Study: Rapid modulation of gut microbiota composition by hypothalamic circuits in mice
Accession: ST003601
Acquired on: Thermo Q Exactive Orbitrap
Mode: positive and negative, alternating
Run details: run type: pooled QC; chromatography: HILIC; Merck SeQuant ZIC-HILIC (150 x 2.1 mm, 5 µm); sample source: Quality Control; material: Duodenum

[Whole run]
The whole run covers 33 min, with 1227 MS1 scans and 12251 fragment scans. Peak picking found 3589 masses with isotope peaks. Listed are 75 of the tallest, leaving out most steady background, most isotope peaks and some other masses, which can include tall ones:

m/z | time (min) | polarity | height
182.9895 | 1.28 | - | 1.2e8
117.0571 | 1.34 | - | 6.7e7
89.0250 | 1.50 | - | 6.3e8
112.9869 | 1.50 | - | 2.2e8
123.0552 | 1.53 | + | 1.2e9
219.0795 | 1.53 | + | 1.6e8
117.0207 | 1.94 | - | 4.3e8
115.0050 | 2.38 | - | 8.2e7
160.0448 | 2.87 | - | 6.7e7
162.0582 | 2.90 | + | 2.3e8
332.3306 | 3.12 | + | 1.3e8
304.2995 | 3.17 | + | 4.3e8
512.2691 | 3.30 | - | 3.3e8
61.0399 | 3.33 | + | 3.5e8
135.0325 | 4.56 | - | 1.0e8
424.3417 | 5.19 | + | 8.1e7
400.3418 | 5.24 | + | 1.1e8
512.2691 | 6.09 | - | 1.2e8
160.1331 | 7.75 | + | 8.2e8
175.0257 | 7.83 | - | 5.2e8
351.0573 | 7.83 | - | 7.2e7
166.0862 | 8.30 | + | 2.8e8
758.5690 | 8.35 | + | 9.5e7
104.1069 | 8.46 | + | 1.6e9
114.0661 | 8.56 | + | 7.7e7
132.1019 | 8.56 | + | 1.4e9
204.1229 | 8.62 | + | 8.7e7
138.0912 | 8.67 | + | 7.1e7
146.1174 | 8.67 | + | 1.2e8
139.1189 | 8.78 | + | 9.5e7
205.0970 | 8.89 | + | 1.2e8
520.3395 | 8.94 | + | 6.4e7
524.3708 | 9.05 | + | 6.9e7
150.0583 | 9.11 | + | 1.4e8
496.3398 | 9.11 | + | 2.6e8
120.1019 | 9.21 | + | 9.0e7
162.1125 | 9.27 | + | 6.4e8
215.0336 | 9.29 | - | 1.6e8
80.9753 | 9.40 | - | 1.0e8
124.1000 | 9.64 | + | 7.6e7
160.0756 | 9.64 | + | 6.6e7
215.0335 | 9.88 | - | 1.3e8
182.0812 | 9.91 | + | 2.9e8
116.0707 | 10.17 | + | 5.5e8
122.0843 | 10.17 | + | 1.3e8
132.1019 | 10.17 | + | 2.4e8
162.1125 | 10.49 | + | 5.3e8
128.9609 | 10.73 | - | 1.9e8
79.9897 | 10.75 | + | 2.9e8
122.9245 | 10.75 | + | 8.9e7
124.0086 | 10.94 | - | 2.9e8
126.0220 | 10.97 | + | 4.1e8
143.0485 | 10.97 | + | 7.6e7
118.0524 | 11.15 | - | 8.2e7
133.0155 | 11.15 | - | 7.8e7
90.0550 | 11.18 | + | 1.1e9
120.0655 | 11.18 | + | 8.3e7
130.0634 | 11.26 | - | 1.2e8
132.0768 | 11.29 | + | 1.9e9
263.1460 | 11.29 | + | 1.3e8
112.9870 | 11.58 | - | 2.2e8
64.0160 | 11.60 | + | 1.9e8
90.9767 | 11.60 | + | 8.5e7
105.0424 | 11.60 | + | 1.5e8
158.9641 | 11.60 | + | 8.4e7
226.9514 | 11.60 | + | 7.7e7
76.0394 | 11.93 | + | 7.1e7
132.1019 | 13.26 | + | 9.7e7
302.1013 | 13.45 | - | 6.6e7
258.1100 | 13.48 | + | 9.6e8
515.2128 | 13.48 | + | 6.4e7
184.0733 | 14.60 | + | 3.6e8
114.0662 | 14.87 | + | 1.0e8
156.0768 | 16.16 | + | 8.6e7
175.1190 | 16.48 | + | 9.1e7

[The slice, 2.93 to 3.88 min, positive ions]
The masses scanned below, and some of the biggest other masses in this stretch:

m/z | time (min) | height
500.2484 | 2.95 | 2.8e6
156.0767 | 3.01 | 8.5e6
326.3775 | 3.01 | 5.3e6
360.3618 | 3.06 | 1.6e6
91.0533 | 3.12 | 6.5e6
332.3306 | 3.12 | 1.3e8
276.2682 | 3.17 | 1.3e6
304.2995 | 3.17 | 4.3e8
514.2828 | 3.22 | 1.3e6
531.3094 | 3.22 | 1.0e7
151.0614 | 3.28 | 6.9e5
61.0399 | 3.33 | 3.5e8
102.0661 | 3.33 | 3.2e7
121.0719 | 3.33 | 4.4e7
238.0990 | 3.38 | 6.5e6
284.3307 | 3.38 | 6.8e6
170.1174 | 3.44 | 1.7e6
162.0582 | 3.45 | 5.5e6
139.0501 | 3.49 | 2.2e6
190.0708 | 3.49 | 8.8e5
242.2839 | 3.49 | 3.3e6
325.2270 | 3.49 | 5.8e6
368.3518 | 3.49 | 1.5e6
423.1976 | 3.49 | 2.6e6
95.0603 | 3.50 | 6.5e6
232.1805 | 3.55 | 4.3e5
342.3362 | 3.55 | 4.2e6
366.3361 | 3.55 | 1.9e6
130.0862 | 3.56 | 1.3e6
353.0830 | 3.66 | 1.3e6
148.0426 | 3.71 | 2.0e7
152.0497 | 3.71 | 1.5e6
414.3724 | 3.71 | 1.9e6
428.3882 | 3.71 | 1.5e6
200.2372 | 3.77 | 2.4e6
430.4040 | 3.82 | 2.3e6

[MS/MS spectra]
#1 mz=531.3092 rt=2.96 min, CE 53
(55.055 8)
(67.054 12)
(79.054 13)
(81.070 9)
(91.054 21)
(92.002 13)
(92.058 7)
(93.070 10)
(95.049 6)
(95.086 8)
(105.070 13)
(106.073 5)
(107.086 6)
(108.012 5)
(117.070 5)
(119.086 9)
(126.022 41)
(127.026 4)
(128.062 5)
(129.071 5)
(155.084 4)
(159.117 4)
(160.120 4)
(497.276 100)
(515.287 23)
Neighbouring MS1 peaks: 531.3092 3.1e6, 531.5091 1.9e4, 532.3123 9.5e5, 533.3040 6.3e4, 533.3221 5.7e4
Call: Ion formula probably C26H47N2O7S+. This ion alone may not settle the call.

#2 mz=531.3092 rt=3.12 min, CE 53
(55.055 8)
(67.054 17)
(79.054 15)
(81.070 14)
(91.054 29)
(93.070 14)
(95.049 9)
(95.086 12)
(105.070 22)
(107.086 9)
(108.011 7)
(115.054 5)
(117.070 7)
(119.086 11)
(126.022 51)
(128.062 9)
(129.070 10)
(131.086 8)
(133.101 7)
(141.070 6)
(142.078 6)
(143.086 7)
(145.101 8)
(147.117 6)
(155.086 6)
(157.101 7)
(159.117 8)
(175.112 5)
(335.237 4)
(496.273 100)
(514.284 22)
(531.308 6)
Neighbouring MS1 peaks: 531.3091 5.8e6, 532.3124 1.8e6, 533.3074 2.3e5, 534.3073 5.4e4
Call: Ion formula probably C26H47N2O7S+. This ion alone may not settle the call.
Assigned peaks:
55.055 C4H7+
67.054 C5H7+
79.054 C6H7+
81.070 C6H9+
91.054 C7H7+
93.070 C7H9+
95.049 C6H7O+
95.086 C7H11+
105.070 C8H9+
107.086 C8H11+
108.011 C2H6NO2S+
115.054 C9H7+
117.070 C9H9+
119.086 C9H11+
126.022 C2H8NO3S+
129.070 C10H9+
131.086 C10H11+
133.101 C10H13+
141.070 C11H9+
143.086 C11H11+
145.101 C11H13+
147.117 C11H15+
155.086 C12H11+
157.101 C12H13+
159.117 C12H15+
175.112 C12H15O+
496.273 C26H42NO6S+ (H2O + NH3 lost)
514.284 C26H44NO7S+ (NH3 lost)
531.308 C26H47N2O7S+ (precursor)

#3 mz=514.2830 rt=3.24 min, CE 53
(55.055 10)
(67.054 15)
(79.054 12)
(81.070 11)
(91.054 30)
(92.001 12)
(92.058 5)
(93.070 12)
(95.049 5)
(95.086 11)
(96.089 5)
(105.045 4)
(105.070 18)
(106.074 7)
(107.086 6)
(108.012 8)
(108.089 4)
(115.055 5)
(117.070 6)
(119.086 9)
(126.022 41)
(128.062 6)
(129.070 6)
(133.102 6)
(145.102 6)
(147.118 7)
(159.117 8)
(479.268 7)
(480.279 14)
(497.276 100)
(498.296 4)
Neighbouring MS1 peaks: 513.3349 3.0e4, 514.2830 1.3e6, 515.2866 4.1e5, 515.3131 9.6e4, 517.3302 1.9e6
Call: Appears at about the same time as scan 2, whose fragments include this mass, so it may be a piece broken off in the ion source. From this scan alone: Ion formula probably C26H44NO7S+. A better scan would help confirm this.
Assigned peaks:
55.055 C4H7+
67.054 C5H7+
79.054 C6H7+
81.070 C6H9+
91.054 C7H7+
93.070 C7H9+
95.049 C6H7O+
95.086 C7H11+
105.070 C8H9+
107.086 C8H11+
108.012 C2H6NO2S+
115.055 C9H7+
117.070 C9H9+
119.086 C9H11+
126.022 C2H8NO3S+
129.070 C10H9+
133.102 C10H13+
145.102 C11H13+
147.118 C11H15+
159.117 C12H15+

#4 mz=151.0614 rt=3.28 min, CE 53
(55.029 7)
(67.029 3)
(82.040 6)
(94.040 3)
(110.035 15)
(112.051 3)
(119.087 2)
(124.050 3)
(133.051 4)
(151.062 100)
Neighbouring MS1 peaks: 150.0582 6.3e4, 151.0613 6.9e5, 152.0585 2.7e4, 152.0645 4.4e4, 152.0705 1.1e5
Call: The ion is C6H7N4O+. Likely class: Imidazopyrimidines.
Assigned peaks:
55.029 C2H3N2+ (C4H4N2O lost)
67.029 C3H3N2+ (C3H4N2O lost)
82.040 C3H4N3+ (C3H3NO lost)
94.040 C4H4N3+ (C2H3NO lost)
110.035 C4H4N3O+ (C2H3N lost)
112.051 C4H6N3O+ (C2HN lost)
124.050 C5H6N3O+ (HCN lost)
133.051 C6H5N4+ (H2O lost)
151.062 C6H7N4O+ (precursor)

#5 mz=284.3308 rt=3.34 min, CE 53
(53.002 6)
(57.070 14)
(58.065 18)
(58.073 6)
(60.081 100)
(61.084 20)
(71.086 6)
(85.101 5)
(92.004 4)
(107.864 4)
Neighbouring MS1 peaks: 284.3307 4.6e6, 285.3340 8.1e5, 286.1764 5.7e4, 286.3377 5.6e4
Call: C19H42N+; most likely C19H42N as [M]+. No structure assigned. Likely class: Organonitrogen compounds.
Structure candidates for C19H42N [M]+, most likely first:
cetrimonium, CCCCCCCCCCCCCCCC[N+](C)(C)C 17%
not listed 83%
Assigned peaks:
57.070 C4H9+
58.065 C3H8N+
60.081 C3H10N+
71.086 C5H11+
85.101 C6H13+

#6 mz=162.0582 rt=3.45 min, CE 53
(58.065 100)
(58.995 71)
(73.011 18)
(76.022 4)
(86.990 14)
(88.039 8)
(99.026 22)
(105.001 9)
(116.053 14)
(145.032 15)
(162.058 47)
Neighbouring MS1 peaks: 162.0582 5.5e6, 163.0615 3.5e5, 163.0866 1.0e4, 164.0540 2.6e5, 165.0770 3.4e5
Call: C6H12NO2S+; most likely C6H11NO2S as [M+H]+. No structure assigned. Likely class: Carboxylic acids and derivatives.
Structure candidates for C6H11NO2S [M+H]+, most likely first:
CC1(C)NC(C(=O)O)CS1 29%
2-ethyl-1,3-thiazolidine-4-carboxylic acid, CCC1NC(C(=O)O)CS1 24%
6-methylthiomorpholine-3-carboxylic acid, CC1CNC(C(=O)O)CS1 4%
not listed 43%
Assigned peaks:
58.065 C3H8N+
58.995 C2H3S+
73.011 C3H5S+ (C3H7NO2 lost)
76.022 C2H6NS+ (C4H6O2 lost)
86.990 C3H3OS+ (C3H9NO lost)
88.039 C3H6NO2+ (C3H6S lost)
99.026 C5H7S+ (CH5NO2 lost)
105.001 C3H5O2S+ (C3H7N lost)
116.053 C5H10NS+ (CH2O2 lost)
145.032 C6H9O2S+ (NH3 lost)
162.058 C6H12NO2S+ (precursor)

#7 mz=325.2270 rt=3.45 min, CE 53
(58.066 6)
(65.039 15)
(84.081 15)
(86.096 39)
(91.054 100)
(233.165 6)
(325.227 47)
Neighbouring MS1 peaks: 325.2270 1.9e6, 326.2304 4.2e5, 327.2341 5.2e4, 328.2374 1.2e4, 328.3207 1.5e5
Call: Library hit: Denatonium; C21H29N2O; [M]+; CC[N+](CC)(CC(=O)Nc1c(C)cccc1C)Cc1ccccc1. (Organic acids and derivatives / Carboxylic acids and derivatives).
Assigned peaks:
58.066 C3H8N+
65.039 C5H5+
84.081 C5H10N+
86.096 C5H12N+
91.054 C7H7+ benzyl/tropylium
233.165 C14H21N2O+ (C7H8 lost)
325.227 C21H29N2O+ (precursor)

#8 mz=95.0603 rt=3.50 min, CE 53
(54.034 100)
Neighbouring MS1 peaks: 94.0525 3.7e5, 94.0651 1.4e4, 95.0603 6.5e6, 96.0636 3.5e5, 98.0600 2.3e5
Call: The ion is C5H7N2+.
Assigned peaks:
54.034 C3H4N+ (C2H3N lost)

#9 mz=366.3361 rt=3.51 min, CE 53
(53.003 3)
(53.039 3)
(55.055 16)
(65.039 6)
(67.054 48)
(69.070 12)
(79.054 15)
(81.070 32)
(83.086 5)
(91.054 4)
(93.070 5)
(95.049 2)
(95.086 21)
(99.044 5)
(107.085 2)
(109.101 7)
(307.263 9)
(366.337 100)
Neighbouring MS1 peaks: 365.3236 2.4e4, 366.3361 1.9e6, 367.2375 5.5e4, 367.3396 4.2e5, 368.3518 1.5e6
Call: C23H44NO2+; most likely C23H44NO2 as [M]+. No structure assigned.
Assigned peaks:
53.003 C3HO+
53.039 C4H5+
55.055 C4H7+
65.039 C5H5+
67.054 C5H7+
69.070 C5H9+
79.054 C6H7+
81.070 C6H9+
83.086 C6H11+
91.054 C7H7+
93.070 C7H9+
95.049 C6H7O+
95.086 C7H11+
99.044 C5H7O2+
107.085 C8H11+
109.101 C8H13+
307.263 C20H35O2+ (C3H9N lost)
366.337 C23H44NO2+ (precursor)

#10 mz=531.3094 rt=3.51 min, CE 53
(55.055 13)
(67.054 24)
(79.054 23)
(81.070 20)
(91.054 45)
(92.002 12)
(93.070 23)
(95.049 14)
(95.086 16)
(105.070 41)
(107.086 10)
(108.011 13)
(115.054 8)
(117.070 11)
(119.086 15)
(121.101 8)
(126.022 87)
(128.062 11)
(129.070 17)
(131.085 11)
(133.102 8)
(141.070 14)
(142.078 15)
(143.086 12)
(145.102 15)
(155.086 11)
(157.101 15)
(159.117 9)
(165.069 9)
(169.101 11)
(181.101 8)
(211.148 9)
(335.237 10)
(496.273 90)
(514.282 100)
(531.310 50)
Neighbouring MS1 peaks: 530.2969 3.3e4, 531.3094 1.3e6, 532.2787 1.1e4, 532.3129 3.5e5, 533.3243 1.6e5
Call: Ion formula probably C26H47N2O7S+. This ion alone may not settle the call.
Assigned peaks:
55.055 C4H7+
67.054 C5H7+
79.054 C6H7+
81.070 C6H9+
91.054 C7H7+
93.070 C7H9+
95.049 C6H7O+
95.086 C7H11+
105.070 C8H9+
107.086 C8H11+
108.011 C2H6NO2S+
115.054 C9H7+
117.070 C9H9+
119.086 C9H11+
121.101 C9H13+
126.022 C2H8NO3S+
128.062 C10H8+•
129.070 C10H9+
131.085 C10H11+
133.102 C10H13+
141.070 C11H9+
142.078 C11H10+•
143.086 C11H11+
145.102 C11H13+
155.086 C12H11+
157.101 C12H13+
159.117 C12H15+
169.101 C13H13+
211.148 C16H19+
496.273 C26H42NO6S+ (H2O + NH3 lost)
514.282 C26H44NO7S+ (NH3 lost)
531.310 C26H47N2O7S+ (precursor)

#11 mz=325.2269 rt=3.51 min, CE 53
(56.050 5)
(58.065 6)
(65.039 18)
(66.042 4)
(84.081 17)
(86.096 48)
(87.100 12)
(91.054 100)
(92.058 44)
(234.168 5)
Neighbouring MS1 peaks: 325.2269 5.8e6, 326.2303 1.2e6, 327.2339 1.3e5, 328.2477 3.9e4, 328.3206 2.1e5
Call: C21H29N2O, seen as [M]+; assigned to Denatonium, CC[N+](CC)(CC(=O)Nc1c(C)cccc1C)Cc1ccccc1. Likely class: Carboxylic acids and derivatives.
Structure candidates for C21H29N2O [M]+, most likely first:
Denatonium, CC[N+](CC)(CC(=O)Nc1c(C)cccc1C)Cc1ccccc1 92%
not listed 8%
Assigned peaks:
56.050 C3H6N+
58.065 C3H8N+
65.039 C5H5+
84.081 C5H10N+
86.096 C5H12N+
91.054 C7H7+ benzyl/tropylium

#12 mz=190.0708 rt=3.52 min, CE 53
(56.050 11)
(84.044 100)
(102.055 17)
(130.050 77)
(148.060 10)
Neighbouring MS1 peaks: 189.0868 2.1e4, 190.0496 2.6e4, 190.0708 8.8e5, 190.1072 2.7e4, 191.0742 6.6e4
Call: Level 2: N-acetyl-dl-glutamic acid | C7H11NO5 | [M+H]+ | CC(=O)NC(CCC(=O)O)C(=O)O. Class: Organic acids and derivatives / Carboxylic acids and derivatives.
Assigned peaks:
56.050 C3H6N+
84.044 C4H6NO+
102.055 C4H8NO2+ (C3H4O3 lost)
130.050 C5H8NO3+ from *CC(NC(C)=O)C(=O)O
148.060 C5H10NO4+ (C2H2O lost)

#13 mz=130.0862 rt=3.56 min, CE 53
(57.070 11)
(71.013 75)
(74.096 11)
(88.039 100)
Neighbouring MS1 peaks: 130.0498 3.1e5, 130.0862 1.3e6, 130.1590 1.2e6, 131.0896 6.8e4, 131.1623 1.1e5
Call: C6H12NO2+; most likely C6H11NO2 as [M+H]+. No structure assigned.
Structure candidates for C6H11NO2 [M+H]+, most likely first:
CC(C)NC(=O)C=CO (in silico) 9%
3-propoxyprop-2-enamide, CCCOC=CC(N)=O 3%
3-hydroxy-N-propylprop-2-enamide, CCCNC(=O)C=CO 3%
not listed 85%
Assigned peaks:
57.070 C4H9+ (C2H3NO2 lost)
71.013 C3H3O2+ (C3H9N lost)
74.096 C4H12N+ (C2O2 lost)
88.039 C3H6NO2+ (C3H6 lost)

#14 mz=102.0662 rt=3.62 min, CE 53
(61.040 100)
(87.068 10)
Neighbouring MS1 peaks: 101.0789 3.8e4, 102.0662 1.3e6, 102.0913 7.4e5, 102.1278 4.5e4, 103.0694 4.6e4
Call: The ion is C3H8N3O+.

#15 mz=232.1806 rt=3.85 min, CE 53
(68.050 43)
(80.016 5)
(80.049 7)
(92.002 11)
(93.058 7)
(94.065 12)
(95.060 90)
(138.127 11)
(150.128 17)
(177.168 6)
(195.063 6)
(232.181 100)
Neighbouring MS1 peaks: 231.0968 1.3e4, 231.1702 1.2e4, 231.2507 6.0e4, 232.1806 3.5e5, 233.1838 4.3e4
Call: C14H22N3+; most likely C14H21N3 as [M+H]+. No structure assigned.
Assigned peaks:
68.050 C4H6N+
80.049 C5H6N+
94.065 C6H8N+
95.060 C5H7N2+
138.127 C9H16N+ (C5H6N2 lost)
150.128 C10H16N+ (C4H6N2 lost)
232.181 C14H22N3+ (precursor)

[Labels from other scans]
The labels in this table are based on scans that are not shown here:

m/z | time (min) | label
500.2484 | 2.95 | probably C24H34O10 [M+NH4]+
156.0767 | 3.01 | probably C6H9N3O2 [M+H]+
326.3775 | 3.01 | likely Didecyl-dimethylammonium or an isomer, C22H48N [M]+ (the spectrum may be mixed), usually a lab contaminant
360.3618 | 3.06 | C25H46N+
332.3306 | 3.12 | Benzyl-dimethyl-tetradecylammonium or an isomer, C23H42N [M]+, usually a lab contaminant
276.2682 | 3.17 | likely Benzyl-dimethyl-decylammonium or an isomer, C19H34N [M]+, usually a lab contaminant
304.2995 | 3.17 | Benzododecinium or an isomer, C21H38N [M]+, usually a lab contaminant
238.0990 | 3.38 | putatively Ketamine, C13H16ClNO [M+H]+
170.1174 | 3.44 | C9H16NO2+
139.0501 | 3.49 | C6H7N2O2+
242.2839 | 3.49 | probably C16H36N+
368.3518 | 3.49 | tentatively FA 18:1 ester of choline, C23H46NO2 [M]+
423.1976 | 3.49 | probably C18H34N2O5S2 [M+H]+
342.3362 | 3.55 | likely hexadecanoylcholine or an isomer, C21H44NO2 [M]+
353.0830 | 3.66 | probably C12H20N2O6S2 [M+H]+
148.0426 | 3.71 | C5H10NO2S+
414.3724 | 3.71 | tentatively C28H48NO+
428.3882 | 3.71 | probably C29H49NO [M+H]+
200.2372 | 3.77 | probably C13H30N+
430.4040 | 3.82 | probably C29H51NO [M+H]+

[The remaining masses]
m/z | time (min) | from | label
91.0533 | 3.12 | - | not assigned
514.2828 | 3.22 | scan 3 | tentatively C26H44NO7S+
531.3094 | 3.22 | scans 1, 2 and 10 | tentatively C26H47N2O7S+
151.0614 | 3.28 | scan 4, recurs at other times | C6H7N4O+ (perhaps background, or a peak's tail)
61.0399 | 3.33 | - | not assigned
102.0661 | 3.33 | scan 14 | C3H8N3O+
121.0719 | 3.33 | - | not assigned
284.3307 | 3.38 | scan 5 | probably C19H42N [M]+
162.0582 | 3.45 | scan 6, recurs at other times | probably C6H11NO2S [M+H]+ (perhaps background, or a peak's tail)
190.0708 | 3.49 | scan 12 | putatively N-acetyl-dl-glutamic acid, C7H11NO5 [M+H]+
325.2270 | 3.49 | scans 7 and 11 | putatively Denatonium, C21H29N2O [M]+, usually a lab contaminant
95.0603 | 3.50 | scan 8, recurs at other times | C5H7N2+ (perhaps background, or a peak's tail)
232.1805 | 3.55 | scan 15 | probably C14H21N3 [M+H]+
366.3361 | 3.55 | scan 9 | probably C23H44NO2 [M]+
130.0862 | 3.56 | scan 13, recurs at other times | probably C6H11NO2 [M+H]+ (perhaps background, or a peak's tail)
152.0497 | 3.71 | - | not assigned